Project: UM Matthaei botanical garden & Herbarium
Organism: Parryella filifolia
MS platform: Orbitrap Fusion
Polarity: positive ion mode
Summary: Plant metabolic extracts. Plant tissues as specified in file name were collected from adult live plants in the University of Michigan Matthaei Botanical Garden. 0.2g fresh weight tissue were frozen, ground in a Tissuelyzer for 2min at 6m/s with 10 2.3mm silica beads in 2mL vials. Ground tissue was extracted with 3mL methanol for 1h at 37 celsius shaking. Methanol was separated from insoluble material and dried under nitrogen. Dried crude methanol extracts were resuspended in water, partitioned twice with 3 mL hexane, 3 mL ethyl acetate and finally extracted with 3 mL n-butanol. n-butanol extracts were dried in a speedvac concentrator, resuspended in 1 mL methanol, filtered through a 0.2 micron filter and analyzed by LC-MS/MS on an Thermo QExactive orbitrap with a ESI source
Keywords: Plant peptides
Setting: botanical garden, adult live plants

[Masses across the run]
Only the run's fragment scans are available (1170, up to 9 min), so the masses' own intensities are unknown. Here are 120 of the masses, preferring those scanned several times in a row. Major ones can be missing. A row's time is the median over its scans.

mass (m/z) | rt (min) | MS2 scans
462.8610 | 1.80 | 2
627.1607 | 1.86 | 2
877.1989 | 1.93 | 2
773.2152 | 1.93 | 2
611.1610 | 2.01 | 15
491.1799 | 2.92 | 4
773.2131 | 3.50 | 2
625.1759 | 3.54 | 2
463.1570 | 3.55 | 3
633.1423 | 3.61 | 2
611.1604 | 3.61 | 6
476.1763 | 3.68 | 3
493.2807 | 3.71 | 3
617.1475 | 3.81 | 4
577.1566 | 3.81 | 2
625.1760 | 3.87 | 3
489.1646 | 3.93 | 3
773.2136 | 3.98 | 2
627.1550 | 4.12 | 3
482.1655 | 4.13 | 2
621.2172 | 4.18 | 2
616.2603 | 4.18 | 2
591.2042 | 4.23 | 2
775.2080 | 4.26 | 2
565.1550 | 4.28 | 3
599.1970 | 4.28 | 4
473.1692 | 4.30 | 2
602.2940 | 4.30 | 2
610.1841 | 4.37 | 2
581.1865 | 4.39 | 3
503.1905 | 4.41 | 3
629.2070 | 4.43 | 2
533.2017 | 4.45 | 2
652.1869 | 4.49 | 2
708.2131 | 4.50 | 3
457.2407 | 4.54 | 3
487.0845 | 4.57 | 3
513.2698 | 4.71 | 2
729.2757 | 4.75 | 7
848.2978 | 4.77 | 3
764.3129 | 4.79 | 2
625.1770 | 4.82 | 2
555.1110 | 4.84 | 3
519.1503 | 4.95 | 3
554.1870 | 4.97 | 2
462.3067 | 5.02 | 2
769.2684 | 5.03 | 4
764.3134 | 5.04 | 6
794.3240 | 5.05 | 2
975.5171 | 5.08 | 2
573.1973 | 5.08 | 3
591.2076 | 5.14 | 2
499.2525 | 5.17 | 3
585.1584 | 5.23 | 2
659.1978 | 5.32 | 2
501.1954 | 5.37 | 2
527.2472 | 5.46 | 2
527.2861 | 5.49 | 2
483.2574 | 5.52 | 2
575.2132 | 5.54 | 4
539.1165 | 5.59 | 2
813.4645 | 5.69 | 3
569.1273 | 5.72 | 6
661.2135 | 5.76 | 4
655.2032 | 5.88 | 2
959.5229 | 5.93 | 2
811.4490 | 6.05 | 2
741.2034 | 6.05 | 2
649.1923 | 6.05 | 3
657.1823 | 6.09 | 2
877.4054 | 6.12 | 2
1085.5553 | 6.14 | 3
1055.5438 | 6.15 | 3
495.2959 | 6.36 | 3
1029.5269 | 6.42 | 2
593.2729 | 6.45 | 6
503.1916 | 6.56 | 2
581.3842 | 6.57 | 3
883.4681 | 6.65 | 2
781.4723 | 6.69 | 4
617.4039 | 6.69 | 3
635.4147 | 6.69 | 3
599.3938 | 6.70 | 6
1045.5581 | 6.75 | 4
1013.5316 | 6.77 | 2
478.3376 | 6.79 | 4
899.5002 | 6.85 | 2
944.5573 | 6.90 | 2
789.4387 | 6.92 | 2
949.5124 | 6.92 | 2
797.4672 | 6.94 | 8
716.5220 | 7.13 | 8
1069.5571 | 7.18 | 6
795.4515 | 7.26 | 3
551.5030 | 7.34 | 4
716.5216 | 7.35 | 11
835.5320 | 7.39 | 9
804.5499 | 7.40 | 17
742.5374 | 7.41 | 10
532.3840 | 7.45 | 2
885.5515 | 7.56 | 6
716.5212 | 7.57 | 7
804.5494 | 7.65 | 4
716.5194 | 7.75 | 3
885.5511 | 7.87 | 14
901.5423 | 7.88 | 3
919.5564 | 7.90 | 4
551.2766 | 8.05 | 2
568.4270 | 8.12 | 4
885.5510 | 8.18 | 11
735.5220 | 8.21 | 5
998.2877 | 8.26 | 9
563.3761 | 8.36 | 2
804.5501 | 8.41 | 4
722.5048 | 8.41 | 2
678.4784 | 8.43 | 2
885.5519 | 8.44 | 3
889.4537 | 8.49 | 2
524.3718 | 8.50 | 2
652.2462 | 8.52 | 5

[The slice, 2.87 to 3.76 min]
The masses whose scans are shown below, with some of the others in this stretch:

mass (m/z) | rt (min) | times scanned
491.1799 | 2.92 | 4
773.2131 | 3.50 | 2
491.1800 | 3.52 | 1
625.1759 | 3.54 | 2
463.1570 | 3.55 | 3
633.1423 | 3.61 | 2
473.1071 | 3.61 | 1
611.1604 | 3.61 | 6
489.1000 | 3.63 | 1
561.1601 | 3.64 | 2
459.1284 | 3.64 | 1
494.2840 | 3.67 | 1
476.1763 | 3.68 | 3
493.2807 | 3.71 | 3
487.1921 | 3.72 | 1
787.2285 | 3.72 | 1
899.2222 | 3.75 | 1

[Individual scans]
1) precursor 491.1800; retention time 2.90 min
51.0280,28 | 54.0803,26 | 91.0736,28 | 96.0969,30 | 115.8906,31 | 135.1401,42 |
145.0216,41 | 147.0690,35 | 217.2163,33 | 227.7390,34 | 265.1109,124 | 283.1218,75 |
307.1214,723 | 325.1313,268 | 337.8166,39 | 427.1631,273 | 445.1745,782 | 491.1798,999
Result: Precursor loses CH2O2 to 445.1745, CH2O2 + H2O to 427.1631. Candidate ion formulas, none certain: C19H31N4O9S+, score 0.14.

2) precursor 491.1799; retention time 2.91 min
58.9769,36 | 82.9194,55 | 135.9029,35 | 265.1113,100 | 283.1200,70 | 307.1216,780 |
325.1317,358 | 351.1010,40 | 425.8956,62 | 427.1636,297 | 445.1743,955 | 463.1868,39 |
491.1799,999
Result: Precursor loses CH2O2 to 445.1743, CH2O2 + H2O to 427.1636. Candidate ion formulas, none certain: C27H27N2O7+, score 0.22.

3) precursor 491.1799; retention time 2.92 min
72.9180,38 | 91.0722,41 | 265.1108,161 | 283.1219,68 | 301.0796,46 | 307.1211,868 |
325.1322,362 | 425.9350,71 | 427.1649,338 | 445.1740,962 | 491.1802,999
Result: Precursor loses CH2O2 to 445.1740, CH2O2 + H2O to 427.1649. Candidate ion formulas, none certain: C25H28N2NaO7+, score 0.09.

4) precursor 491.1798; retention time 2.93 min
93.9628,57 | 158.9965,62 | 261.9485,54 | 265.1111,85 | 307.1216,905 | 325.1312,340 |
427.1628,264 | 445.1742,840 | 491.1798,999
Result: Precursor loses CH2O2 to 445.1742, CH2O2 + H2O to 427.1628. Candidate ion formulas, none certain: C18H35O13S+, score 0.59. Under C18H35O13S+: assigned ions: 445.1742 C17H33O11S+, 427.1628 C17H31O10S+, 325.1312 C13H25O7S+, 307.1216 C13H23O6S+, 265.1111 C11H21O5S+, 158.9965 C2H7O6S+.

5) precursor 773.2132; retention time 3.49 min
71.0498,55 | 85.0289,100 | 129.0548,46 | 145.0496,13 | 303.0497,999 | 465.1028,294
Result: Ion C33H41O21+, likely [M+H]+ of C33H40O21; structure open. Estimated probability 1.00. Class: Flavonoids.
Assigned peaks: 465.1028: C21H21O12+; 303.0497: C15H11O7+; 129.0548: C6H9O3+; 85.0289: C4H5O2+; 71.0498: C4H7O+
Candidates for C33H40O21 [M+H]+, with the chance of each: CC1OC(OC2C(Oc3c(-c4ccc(O)c(O)c4)oc4cc(OC5OC(CO)C(O)C(O)C5O)cc(O)c4c3=O)OC(CO)C(O)C2O)C(O)C(O)C1O, p=0.08; CC1OC(OCC2OC(Oc3c(-c4ccc(O)cc4)oc4cc(O)c(OC5OC(CO)C(O)C(O)C5O)c(O)c4c3=O)C(O)C(O)C2O)C(O)C(O)C1O, p=0.04; CC1OC(OCC2OC(Oc3cc(O)c4c(=O)c(OC5OC(CO)C(O)C(O)C5O)c(-c5ccc(O)c(O)c5)oc4c3)C(O)C(O)C2O)C(O)C(O)C1O, p=0.03; something else, p=0.85

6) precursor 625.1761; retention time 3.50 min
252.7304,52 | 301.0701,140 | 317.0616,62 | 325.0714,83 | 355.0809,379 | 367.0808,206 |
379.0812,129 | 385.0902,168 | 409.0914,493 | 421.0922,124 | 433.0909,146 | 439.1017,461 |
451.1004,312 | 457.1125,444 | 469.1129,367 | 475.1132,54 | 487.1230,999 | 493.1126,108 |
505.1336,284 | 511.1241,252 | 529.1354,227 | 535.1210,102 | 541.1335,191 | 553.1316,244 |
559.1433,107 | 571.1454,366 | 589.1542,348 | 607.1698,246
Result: Composition C28H33O16+; not identified further. Estimated probability 1.00.
Assigned peaks: 589.1542: C28H29O14+; 571.1454: C28H27O13+; 559.1433: C27H27O13+; 553.1316: C28H25O12+; 541.1335: C27H25O12+; 529.1354: C26H25O12+; 511.1241: C26H23O11+; 505.1336: C24H25O12+; 493.1126: C26H21O10+; 487.1230: C24H23O11+; 457.1125: C23H21O10+; 385.0902: C20H17O8+; 367.0808: C20H15O7+; 355.0809: C19H15O7+; 325.0714: C18H13O6+; 301.0701: C16H13O6+

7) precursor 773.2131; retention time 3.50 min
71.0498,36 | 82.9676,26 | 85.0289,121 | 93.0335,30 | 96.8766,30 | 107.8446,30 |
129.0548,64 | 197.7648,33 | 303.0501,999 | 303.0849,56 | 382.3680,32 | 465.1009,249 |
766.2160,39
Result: Ion C33H41O21+, likely [M+H]+ of C33H40O21; structure open. Estimated probability 0.99. Class: Flavonoids.
Assigned peaks: 465.1009: C21H21O12+; 303.0501: C15H11O7+; 129.0548: C6H9O3+; 85.0289: C4H5O2+
Candidates for C33H40O21 [M+H]+, with the chance of each: CC1OC(OC2C(Oc3c(-c4ccc(O)c(O)c4)oc4cc(OC5OC(CO)C(O)C(O)C5O)cc(O)c4c3=O)OC(CO)C(O)C2O)C(O)C(O)C1O, p=0.08; CC1OC(OCC2OC(Oc3c(-c4ccc(O)cc4)oc4cc(O)c(OC5OC(CO)C(O)C(O)C5O)c(O)c4c3=O)C(O)C(O)C2O)C(O)C(O)C1O, p=0.04; CC1OC(OCC2OC(Oc3cc(O)c4c(=O)c(OC5OC(CO)C(O)C(O)C5O)c(-c5ccc(O)c(O)c5)oc4c3)C(O)C(O)C2O)C(O)C(O)C1O, p=0.03; something else, p=0.85

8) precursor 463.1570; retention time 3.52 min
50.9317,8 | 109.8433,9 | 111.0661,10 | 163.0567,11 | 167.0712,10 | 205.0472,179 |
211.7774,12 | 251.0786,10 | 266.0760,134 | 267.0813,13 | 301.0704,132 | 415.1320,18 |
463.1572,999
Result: [M+Na]+ of C21H28O10; best candidate, uncertain: COc1cc(C(O)C(CO)Oc2c(OC)cc(C(O)C(O)CO)cc2OC)ccc1O. This scan alone may not settle the call. Estimated probability 0.58.
Assigned peaks: 463.1572: C21H28NaO10+ (precursor); 266.0760: C11H15NaO6+•; 205.0472: C9H10NaO4+; 167.0712: C9H11O3+
Candidates for C21H28O10 [M+Na]+, with the chance of each: COc1cc(C(O)C(CO)Oc2c(OC)cc(C(O)C(O)CO)cc2OC)ccc1O, p=0.58; something else, p=0.42

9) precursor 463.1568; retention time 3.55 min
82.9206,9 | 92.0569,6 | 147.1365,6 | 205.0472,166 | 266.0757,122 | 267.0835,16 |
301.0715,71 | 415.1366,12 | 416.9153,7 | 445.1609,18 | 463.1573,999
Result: Ion C21H28NaO10+, likely [M+Na]+ of C21H28O10; structure open. Estimated probability 0.83.
Assigned peaks: 463.1573: C21H28NaO10+ (precursor); 415.1366: C20H24NaO8+; 267.0835: C11H16NaO6+; 266.0757: C11H15NaO6+•; 205.0472: C9H10NaO4+
Candidates for C21H28O10 [M+Na]+, with the chance of each: COc1cc(C(O)C(CO)Oc2c(OC)cc(C(O)C(O)CO)cc2OC)ccc1O, p=0.49; something else, p=0.51

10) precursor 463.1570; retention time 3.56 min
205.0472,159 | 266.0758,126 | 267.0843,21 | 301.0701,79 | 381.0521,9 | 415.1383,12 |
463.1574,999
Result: [M+Na]+ of C21H28O10; best candidate, uncertain: COc1cc(C(O)C(CO)Oc2c(OC)cc(C(O)C(O)CO)cc2OC)ccc1O. Estimated probability 0.59.
Assigned peaks: 463.1574: C21H28NaO10+ (precursor); 415.1383: C20H24NaO8+; 267.0843: C11H16NaO6+; 266.0758: C11H15NaO6+•; 205.0472: C9H10NaO4+
Candidates for C21H28O10 [M+Na]+, with the chance of each: COc1cc(C(O)C(CO)Oc2c(OC)cc(C(O)C(O)CO)cc2OC)ccc1O, p=0.59; something else, p=0.41

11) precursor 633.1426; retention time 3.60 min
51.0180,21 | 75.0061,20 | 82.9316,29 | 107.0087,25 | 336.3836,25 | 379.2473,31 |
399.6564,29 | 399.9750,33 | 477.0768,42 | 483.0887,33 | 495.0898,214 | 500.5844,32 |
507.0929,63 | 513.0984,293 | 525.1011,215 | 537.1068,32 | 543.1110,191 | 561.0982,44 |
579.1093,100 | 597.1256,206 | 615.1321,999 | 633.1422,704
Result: Likely Luteolin 6-C-glucoside 8-C-arabinoside, O=c1cc(-c2ccc(O)c(O)c2)oc2c(C3OC(CO)C(O)C(O)C3O)c(O)c(C3OC(CO)C(O)C(O)C3O)c(O)c12 or a close isomer (C27H30O16, [M+Na]+). Estimated probability 0.90.
Assigned peaks: 633.1422: C27H30NaO16+ (precursor); 615.1321: C27H28NaO15+; 513.0984: C23H22NaO12+; 495.0898: C23H20NaO11+
Candidates for C27H30O16 [M+Na]+, with the chance of each: Luteolin 6-C-glucoside 8-C-arabinoside, O=c1cc(-c2ccc(O)c(O)c2)oc2c(C3OC(CO)C(O)C(O)C3O)c(O)c(C3OC(CO)C(O)C(O)C3O)c(O)c12, p=0.29; something else, p=0.71

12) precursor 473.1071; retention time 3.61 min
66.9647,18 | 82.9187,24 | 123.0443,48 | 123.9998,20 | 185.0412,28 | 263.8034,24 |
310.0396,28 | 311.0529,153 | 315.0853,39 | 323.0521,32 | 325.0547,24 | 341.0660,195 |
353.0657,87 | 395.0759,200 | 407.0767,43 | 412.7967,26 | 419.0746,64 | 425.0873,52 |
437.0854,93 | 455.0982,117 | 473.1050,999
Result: Precursor loses H2O to 455.0982, 2 H2O to 437.0854, C5H8O4 to 341.0660, C6H10O5 to 311.0529. Small ions: 123.0443 C7H7O2+.

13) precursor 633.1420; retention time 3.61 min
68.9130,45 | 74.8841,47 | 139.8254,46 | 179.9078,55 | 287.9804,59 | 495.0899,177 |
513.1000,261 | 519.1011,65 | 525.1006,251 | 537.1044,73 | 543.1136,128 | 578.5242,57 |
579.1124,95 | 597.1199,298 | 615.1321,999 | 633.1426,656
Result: Likely Luteolin 6-C-glucoside 8-C-arabinoside, O=c1cc(-c2ccc(O)c(O)c2)oc2c(C3OC(CO)C(O)C(O)C3O)c(O)c(C3OC(CO)C(O)C(O)C3O)c(O)c12 or a close isomer (C27H30O16, [M+Na]+). Estimated probability 0.89.
Assigned peaks: 633.1426: C27H30NaO16+ (precursor); 615.1321: C27H28NaO15+; 537.1044: C27H21O12+; 519.1011: C20H23O16+; 513.1000: C23H22NaO12+; 495.0899: C23H20NaO11+
Candidates for C27H30O16 [M+Na]+, with the chance of each: Luteolin 6-C-glucoside 8-C-arabinoside, O=c1cc(-c2ccc(O)c(O)c2)oc2c(C3OC(CO)C(O)C(O)C3O)c(O)c(C3OC(CO)C(O)C(O)C3O)c(O)c12, p=0.29; something else, p=0.71

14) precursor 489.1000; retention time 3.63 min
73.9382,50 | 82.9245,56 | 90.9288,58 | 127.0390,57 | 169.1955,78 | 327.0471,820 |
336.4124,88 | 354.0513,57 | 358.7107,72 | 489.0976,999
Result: Precursor loses C6H10O5 to 327.0471. Small ions: 169.1955 C12H25+. Candidate ion formulas, none certain: C16H26O15P+, score 0.15.

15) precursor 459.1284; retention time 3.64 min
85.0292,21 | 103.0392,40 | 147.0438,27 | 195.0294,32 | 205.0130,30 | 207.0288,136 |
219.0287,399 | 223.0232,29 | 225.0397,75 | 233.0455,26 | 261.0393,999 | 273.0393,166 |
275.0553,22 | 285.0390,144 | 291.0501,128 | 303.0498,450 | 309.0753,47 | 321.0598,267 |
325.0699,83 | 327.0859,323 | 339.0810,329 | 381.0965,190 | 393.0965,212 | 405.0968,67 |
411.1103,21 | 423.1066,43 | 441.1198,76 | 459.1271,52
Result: Composition C23H23O10+; not identified further. Estimated probability 0.99.
Assigned peaks: 459.1271: C23H23O10+ (precursor); 441.1198: C23H21O9+; 423.1066: C23H19O8+; 405.0968: C23H17O7+; 393.0965: C22H17O7+; 381.0965: C21H17O7+; 327.0859: C18H15O6+; 325.0699: C18H13O6+; 321.0598: C15H13O8+; 309.0753: C18H13O5+; 303.0498: C15H11O7+; 291.0501: C14H11O7+; 285.0390: C15H9O6+; 273.0393: C14H9O6+; 261.0393: C13H9O6+; 225.0397: C10H9O6+; 219.0287: C11H7O5+; 207.0288: C10H7O5+; 103.0392: C4H7O3+

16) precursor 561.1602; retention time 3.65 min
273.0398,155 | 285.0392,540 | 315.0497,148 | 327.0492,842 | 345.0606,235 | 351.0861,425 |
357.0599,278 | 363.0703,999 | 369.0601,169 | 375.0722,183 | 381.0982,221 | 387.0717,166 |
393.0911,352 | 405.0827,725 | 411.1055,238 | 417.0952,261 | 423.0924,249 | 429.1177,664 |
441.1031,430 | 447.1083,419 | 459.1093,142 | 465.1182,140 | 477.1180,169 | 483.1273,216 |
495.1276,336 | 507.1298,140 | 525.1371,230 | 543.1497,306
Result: Ion C27H29O13+, likely [M+H]+ of C27H28O13; structure open. Estimated probability 0.77.
Assigned peaks: 543.1497: C27H27O12+; 525.1371: C27H25O11+; 507.1298: C27H23O10+; 495.1276: C26H23O10+; 483.1273: C25H23O10+; 477.1180: C26H21O9+; 465.1182: C25H21O9+; 459.1093: C26H19O8+; 447.1083: C25H19O8+; 441.1031: C19H21O12+; 429.1177: C22H21O9+; 423.0924: C19H19O11+; 417.0952: C24H17O7+; 405.0827: C19H17O10+; 387.0717: C19H15O9+; 381.0982: C21H17O7+; 375.0722: C18H15O9+; 369.0601: C19H13O8+; 363.0703: C17H15O9+; 357.0599: C18H13O8+; 351.0861: C20H15O6+; 345.0606: C17H13O8+; 327.0492: C17H11O7+; 315.0497: C16H11O7+; 285.0392: C15H9O6+; 273.0398: C14H9O6+

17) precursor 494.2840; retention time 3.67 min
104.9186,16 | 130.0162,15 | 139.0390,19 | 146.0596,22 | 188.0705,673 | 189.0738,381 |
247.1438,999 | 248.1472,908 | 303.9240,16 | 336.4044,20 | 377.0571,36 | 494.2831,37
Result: Composition C28H37N4O4+; not identified further. What was isolated is the M+1 isotope of that ion. Estimated probability 0.94.

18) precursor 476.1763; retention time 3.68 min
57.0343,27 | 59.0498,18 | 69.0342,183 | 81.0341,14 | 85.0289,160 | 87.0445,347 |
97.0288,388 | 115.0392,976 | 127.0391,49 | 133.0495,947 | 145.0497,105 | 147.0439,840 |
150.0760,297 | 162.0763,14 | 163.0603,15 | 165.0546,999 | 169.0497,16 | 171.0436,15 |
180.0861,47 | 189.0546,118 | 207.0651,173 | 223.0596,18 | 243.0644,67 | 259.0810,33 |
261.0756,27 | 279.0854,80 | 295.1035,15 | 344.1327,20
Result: Composition C20H30NO12+; not identified further. Estimated probability 1.00.
Assigned peaks: 279.0854: C14H15O6+; 243.0644: C14H11O4+; 207.0651: C11H11O4+; 189.0546: C11H9O3+; 180.0861: C6H14NO5+; 165.0546: C9H9O3+; 150.0760: C5H12NO4+; 147.0439: C9H7O2+; 145.0497: C6H9O4+; 133.0495: C5H9O4+; 127.0391: C6H7O3+; 115.0392: C5H7O3+; 97.0288: C5H5O2+; 87.0445: C4H7O2+; 85.0289: C4H5O2+; 69.0342: C4H5O+

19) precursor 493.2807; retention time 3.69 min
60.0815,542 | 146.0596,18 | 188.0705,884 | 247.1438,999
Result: Composition C28H37N4O4+; not identified further. Estimated probability 0.97.
Assigned peaks: 247.1438: C14H19N2O2+; 188.0705: C11H10NO2+; 60.0815: C3H10N+

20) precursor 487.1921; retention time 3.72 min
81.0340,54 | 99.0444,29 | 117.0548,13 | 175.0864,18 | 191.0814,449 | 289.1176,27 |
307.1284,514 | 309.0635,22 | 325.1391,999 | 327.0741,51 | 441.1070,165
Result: Composition C21H31N2O11+; not identified further. Estimated probability 0.94.
Assigned peaks: 325.1391: C15H21N2O6+; 307.1284: C15H19N2O5+; 191.0814: C10H11N2O2+; 81.0340: C5H5O+

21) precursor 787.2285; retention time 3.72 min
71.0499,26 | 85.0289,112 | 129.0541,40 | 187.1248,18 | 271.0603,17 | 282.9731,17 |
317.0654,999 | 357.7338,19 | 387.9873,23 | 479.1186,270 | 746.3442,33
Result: Ion C34H43O21+, likely [M+H]+ of C34H42O21; structure open. Estimated probability 0.99. Class: Flavonoids.
Assigned peaks: 479.1186: C22H23O12+; 317.0654: C16H13O7+; 129.0541: C6H9O3+; 85.0289: C4H5O2+
Candidates for C34H42O21 [M+H]+, with the chance of each: COc1cc(-c2oc3cc(OC4OC(CO)C(O)C(O)C4O)cc(O)c3c(=O)c2OC2OC(COC3OC(C)C(O)C(O)C3O)C(O)C(O)C2O)ccc1O, p=0.12; COc1cc(-c2oc3cc(OC4OC(CO)C(O)C(O)C4O)cc(O)c3c(=O)c2OC2OC(CO)C(O)C(O)C2OC2OC(C)C(O)C(O)C2O)ccc1O, p=0.06; COc1cc(-c2oc3cc(OC4OC(COC5OC(C)C(O)C(O)C5O)C(O)C(O)C4O)cc(O)c3c(=O)c2OC2OC(CO)C(O)C(O)C2O)ccc1O, p=0.05; COc1ccc(-c2oc3cc(OC4OC(CO)C(O)C(O)C4O)cc(O)c3c(=O)c2OC2OC(COC3OC(C)C(O)C(O)C3O)C(O)C(O)C2O)cc1O, p=0.05; something else, p=0.72

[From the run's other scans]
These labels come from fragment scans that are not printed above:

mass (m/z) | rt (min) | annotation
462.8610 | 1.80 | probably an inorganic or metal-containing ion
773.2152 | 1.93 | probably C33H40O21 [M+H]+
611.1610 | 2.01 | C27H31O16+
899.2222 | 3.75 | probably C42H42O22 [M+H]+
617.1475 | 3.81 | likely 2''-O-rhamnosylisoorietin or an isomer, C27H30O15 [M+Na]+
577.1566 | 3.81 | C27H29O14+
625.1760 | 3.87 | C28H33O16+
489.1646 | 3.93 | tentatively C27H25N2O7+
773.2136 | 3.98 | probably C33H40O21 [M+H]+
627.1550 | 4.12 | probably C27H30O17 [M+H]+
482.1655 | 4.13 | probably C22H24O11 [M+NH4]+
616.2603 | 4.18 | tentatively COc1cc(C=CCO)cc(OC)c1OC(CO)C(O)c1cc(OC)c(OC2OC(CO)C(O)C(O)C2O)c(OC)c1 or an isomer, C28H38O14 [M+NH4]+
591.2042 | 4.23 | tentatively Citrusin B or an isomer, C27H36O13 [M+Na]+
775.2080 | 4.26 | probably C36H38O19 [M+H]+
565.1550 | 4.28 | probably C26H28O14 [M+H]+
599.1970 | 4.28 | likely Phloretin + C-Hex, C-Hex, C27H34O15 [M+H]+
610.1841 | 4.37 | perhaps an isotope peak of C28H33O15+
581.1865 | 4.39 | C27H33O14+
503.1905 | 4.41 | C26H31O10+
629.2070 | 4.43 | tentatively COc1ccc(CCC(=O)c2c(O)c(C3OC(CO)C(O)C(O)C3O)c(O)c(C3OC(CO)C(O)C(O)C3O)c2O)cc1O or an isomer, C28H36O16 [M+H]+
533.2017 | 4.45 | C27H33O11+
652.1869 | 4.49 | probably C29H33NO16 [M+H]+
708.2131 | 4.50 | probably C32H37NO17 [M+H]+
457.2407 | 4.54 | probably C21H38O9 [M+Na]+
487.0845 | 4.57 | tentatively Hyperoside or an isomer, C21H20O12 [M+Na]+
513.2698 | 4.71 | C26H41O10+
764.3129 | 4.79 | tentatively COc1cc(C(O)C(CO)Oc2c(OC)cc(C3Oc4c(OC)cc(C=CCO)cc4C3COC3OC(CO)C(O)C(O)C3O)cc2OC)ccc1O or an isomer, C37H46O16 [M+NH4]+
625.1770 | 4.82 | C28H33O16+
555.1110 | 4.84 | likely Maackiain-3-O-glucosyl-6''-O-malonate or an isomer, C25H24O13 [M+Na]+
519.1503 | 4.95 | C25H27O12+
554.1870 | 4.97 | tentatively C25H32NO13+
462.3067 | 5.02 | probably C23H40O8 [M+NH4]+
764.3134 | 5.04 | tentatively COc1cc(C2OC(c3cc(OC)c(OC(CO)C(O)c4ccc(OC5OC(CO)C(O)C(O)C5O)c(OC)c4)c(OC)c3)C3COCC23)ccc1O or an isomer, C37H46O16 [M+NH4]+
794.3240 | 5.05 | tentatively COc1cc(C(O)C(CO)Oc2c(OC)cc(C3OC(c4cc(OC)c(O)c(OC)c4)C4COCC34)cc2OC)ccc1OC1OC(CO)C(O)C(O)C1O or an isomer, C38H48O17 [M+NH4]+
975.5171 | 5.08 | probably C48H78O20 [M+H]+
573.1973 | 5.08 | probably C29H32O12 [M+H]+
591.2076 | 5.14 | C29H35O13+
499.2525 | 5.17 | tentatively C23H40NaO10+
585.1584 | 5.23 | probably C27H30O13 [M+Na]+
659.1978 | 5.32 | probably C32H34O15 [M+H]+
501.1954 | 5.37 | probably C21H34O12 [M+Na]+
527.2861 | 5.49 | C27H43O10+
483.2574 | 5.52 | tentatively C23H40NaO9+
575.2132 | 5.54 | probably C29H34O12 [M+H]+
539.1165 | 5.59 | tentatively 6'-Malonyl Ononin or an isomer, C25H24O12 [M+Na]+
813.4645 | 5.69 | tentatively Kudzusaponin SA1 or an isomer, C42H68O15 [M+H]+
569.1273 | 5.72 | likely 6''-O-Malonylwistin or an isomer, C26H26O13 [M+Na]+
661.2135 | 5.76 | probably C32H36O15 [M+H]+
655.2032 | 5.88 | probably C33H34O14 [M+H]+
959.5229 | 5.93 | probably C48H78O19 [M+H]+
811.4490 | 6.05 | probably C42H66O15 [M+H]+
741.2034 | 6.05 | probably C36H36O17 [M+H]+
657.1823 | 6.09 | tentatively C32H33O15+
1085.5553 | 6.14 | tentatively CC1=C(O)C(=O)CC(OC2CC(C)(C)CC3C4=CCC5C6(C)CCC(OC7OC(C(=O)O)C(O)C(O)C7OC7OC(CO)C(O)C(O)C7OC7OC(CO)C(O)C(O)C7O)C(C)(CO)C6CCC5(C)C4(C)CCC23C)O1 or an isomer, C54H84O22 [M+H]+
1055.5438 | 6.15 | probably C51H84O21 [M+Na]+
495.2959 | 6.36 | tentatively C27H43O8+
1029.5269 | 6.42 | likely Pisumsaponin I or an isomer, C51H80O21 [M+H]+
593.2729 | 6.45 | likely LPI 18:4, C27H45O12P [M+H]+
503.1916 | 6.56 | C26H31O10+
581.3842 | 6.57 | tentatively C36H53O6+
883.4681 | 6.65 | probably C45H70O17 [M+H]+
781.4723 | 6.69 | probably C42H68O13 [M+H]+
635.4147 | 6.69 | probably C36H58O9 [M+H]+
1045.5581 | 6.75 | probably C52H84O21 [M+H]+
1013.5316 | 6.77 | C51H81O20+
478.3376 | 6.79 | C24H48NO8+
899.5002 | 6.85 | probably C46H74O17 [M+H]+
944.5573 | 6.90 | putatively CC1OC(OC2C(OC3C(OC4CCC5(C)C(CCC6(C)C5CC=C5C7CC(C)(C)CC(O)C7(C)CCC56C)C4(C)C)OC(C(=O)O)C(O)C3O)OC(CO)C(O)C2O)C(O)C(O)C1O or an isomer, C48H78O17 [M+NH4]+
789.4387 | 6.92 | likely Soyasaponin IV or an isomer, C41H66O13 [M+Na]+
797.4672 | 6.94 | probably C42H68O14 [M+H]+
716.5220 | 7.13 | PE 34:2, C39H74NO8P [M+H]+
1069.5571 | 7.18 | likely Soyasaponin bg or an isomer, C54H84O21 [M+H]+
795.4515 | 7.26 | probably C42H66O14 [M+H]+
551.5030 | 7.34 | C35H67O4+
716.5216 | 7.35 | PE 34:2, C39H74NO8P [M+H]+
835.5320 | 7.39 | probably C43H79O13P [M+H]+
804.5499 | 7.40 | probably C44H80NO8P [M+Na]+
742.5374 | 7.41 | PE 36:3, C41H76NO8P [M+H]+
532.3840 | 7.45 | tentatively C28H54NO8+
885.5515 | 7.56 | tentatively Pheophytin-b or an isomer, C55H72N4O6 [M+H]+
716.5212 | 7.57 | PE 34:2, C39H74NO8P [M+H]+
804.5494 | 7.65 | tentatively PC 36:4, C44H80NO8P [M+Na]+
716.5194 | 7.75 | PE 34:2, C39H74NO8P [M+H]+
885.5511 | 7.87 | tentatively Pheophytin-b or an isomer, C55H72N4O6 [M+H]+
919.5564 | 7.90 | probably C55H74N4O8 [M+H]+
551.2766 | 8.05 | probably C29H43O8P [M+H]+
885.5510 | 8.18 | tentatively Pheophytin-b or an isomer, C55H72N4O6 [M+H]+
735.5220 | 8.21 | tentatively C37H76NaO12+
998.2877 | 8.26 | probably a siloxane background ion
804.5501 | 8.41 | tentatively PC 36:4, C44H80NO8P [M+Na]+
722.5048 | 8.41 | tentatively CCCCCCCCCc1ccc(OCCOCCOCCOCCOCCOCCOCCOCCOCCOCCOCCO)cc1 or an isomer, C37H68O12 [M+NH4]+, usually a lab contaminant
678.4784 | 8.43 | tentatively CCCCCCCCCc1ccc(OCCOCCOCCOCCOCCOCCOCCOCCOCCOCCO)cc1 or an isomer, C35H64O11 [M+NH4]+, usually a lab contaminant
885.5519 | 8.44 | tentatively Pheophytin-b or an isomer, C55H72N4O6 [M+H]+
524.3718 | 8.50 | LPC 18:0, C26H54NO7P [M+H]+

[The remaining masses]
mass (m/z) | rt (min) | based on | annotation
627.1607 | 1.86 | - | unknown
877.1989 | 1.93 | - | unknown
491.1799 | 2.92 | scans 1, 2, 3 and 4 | unknown
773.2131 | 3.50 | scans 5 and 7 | probably C33H40O21 [M+H]+
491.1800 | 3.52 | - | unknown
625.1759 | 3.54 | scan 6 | C28H33O16+
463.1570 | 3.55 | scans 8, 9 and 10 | tentatively COc1cc(C(O)C(CO)Oc2c(OC)cc(C(O)C(O)CO)cc2OC)ccc1O, C21H28O10 [M+Na]+
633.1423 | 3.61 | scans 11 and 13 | likely Luteolin 6-C-glucoside 8-C-arabinoside or an isomer, C27H30O16 [M+Na]+
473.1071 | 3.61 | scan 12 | unknown
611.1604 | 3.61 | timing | probably [M+H]+ of the molecule that gives 633.1423 (likely Luteolin 6-C-glucoside 8-C-arabinoside or an isomer)
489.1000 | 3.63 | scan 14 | unknown
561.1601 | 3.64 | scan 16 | probably C27H28O13 [M+H]+
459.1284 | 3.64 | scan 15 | C23H23O10+
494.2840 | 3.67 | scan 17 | perhaps an isotope peak of C28H37N4O4+
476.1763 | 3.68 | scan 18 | C20H30NO12+
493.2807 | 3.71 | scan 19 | C28H37N4O4+
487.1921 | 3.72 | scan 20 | C21H31N2O11+
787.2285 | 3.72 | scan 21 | probably C34H42O21 [M+H]+
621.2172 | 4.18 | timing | probably [M+Na]+ of the molecule that gives 616.2603 (C28H38O14)
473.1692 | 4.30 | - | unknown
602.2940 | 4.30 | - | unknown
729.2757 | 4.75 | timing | probably [M+H-H2O]+ of the molecule that gives 764.3129 (C37H46O16)
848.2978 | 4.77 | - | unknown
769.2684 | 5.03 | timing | probably [M+Na]+ of the molecule that gives 764.3134 (C37H46O16)
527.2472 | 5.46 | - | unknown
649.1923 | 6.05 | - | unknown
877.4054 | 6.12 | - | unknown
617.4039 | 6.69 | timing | probably [M+H-H2O]+ of the molecule that gives 635.4147 (C36H58O9)
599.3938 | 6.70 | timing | probably [M+H-2H2O]+ of the molecule that gives 635.4147 (C36H58O9)
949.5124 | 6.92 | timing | probably [M+Na]+ of the molecule that gives 944.5573 (C48H78O17)
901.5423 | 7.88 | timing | probably [M+H-H2O]+ of the molecule that gives 919.5564 (C55H74N4O8)
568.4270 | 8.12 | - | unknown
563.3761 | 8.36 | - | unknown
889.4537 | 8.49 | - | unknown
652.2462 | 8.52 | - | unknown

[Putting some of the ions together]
- At 3.61 min, 2 masses probably come from one molecule, likely Luteolin 6-C-glucoside 8-C-arabinoside or an isomer (C27H30O16): 633.1423 [M+Na]+ and 611.1604 [M+H]+.
- At 4.18 min, 2 masses probably come from one molecule, tentatively COc1cc(C=CCO)cc(OC)c1OC(CO)C(O)c1cc(OC)c(OC2OC(CO)C(O)C(O)C2O)c(OC)c1 or an isomer (C28H38O14): 616.2603 [M+NH4]+ and 621.2172 [M+Na]+.
- At 4.79 min, 2 masses probably come from one molecule, tentatively COc1cc(C(O)C(CO)Oc2c(OC)cc(C3Oc4c(OC)cc(C=CCO)cc4C3COC3OC(CO)C(O)C(O)C3O)cc2OC)ccc1O or an isomer (C37H46O16): 764.3129 [M+NH4]+ and 729.2757 [M+H-H2O]+.
- At 5.04 min, 2 masses probably come from one molecule, tentatively COc1cc(C2OC(c3cc(OC)c(OC(CO)C(O)c4ccc(OC5OC(CO)C(O)C(O)C5O)c(OC)c4)c(OC)c3)C3COCC23)ccc1O or an isomer (C37H46O16): 764.3134 [M+NH4]+ and 769.2684 [M+Na]+.
- At 6.69 min, 3 masses probably come from one molecule, C36H58O9: 635.4147 [M+H]+, 617.4039 [M+H-H2O]+ and 599.3938 [M+H-2H2O]+.
- At 6.90 min, 2 masses probably come from one molecule, putatively CC1OC(OC2C(OC3C(OC4CCC5(C)C(CCC6(C)C5CC=C5C7CC(C)(C)CC(O)C7(C)CCC56C)C4(C)C)OC(C(=O)O)C(O)C3O)OC(CO)C(O)C2O)C(O)C(O)C1O or an isomer (C48H78O17): 944.5573 [M+NH4]+ and 949.5124 [M+Na]+.
- At 7.90 min, 2 masses probably come from one molecule, C55H74N4O8: 919.5564 [M+H]+ and 901.5423 [M+H-H2O]+.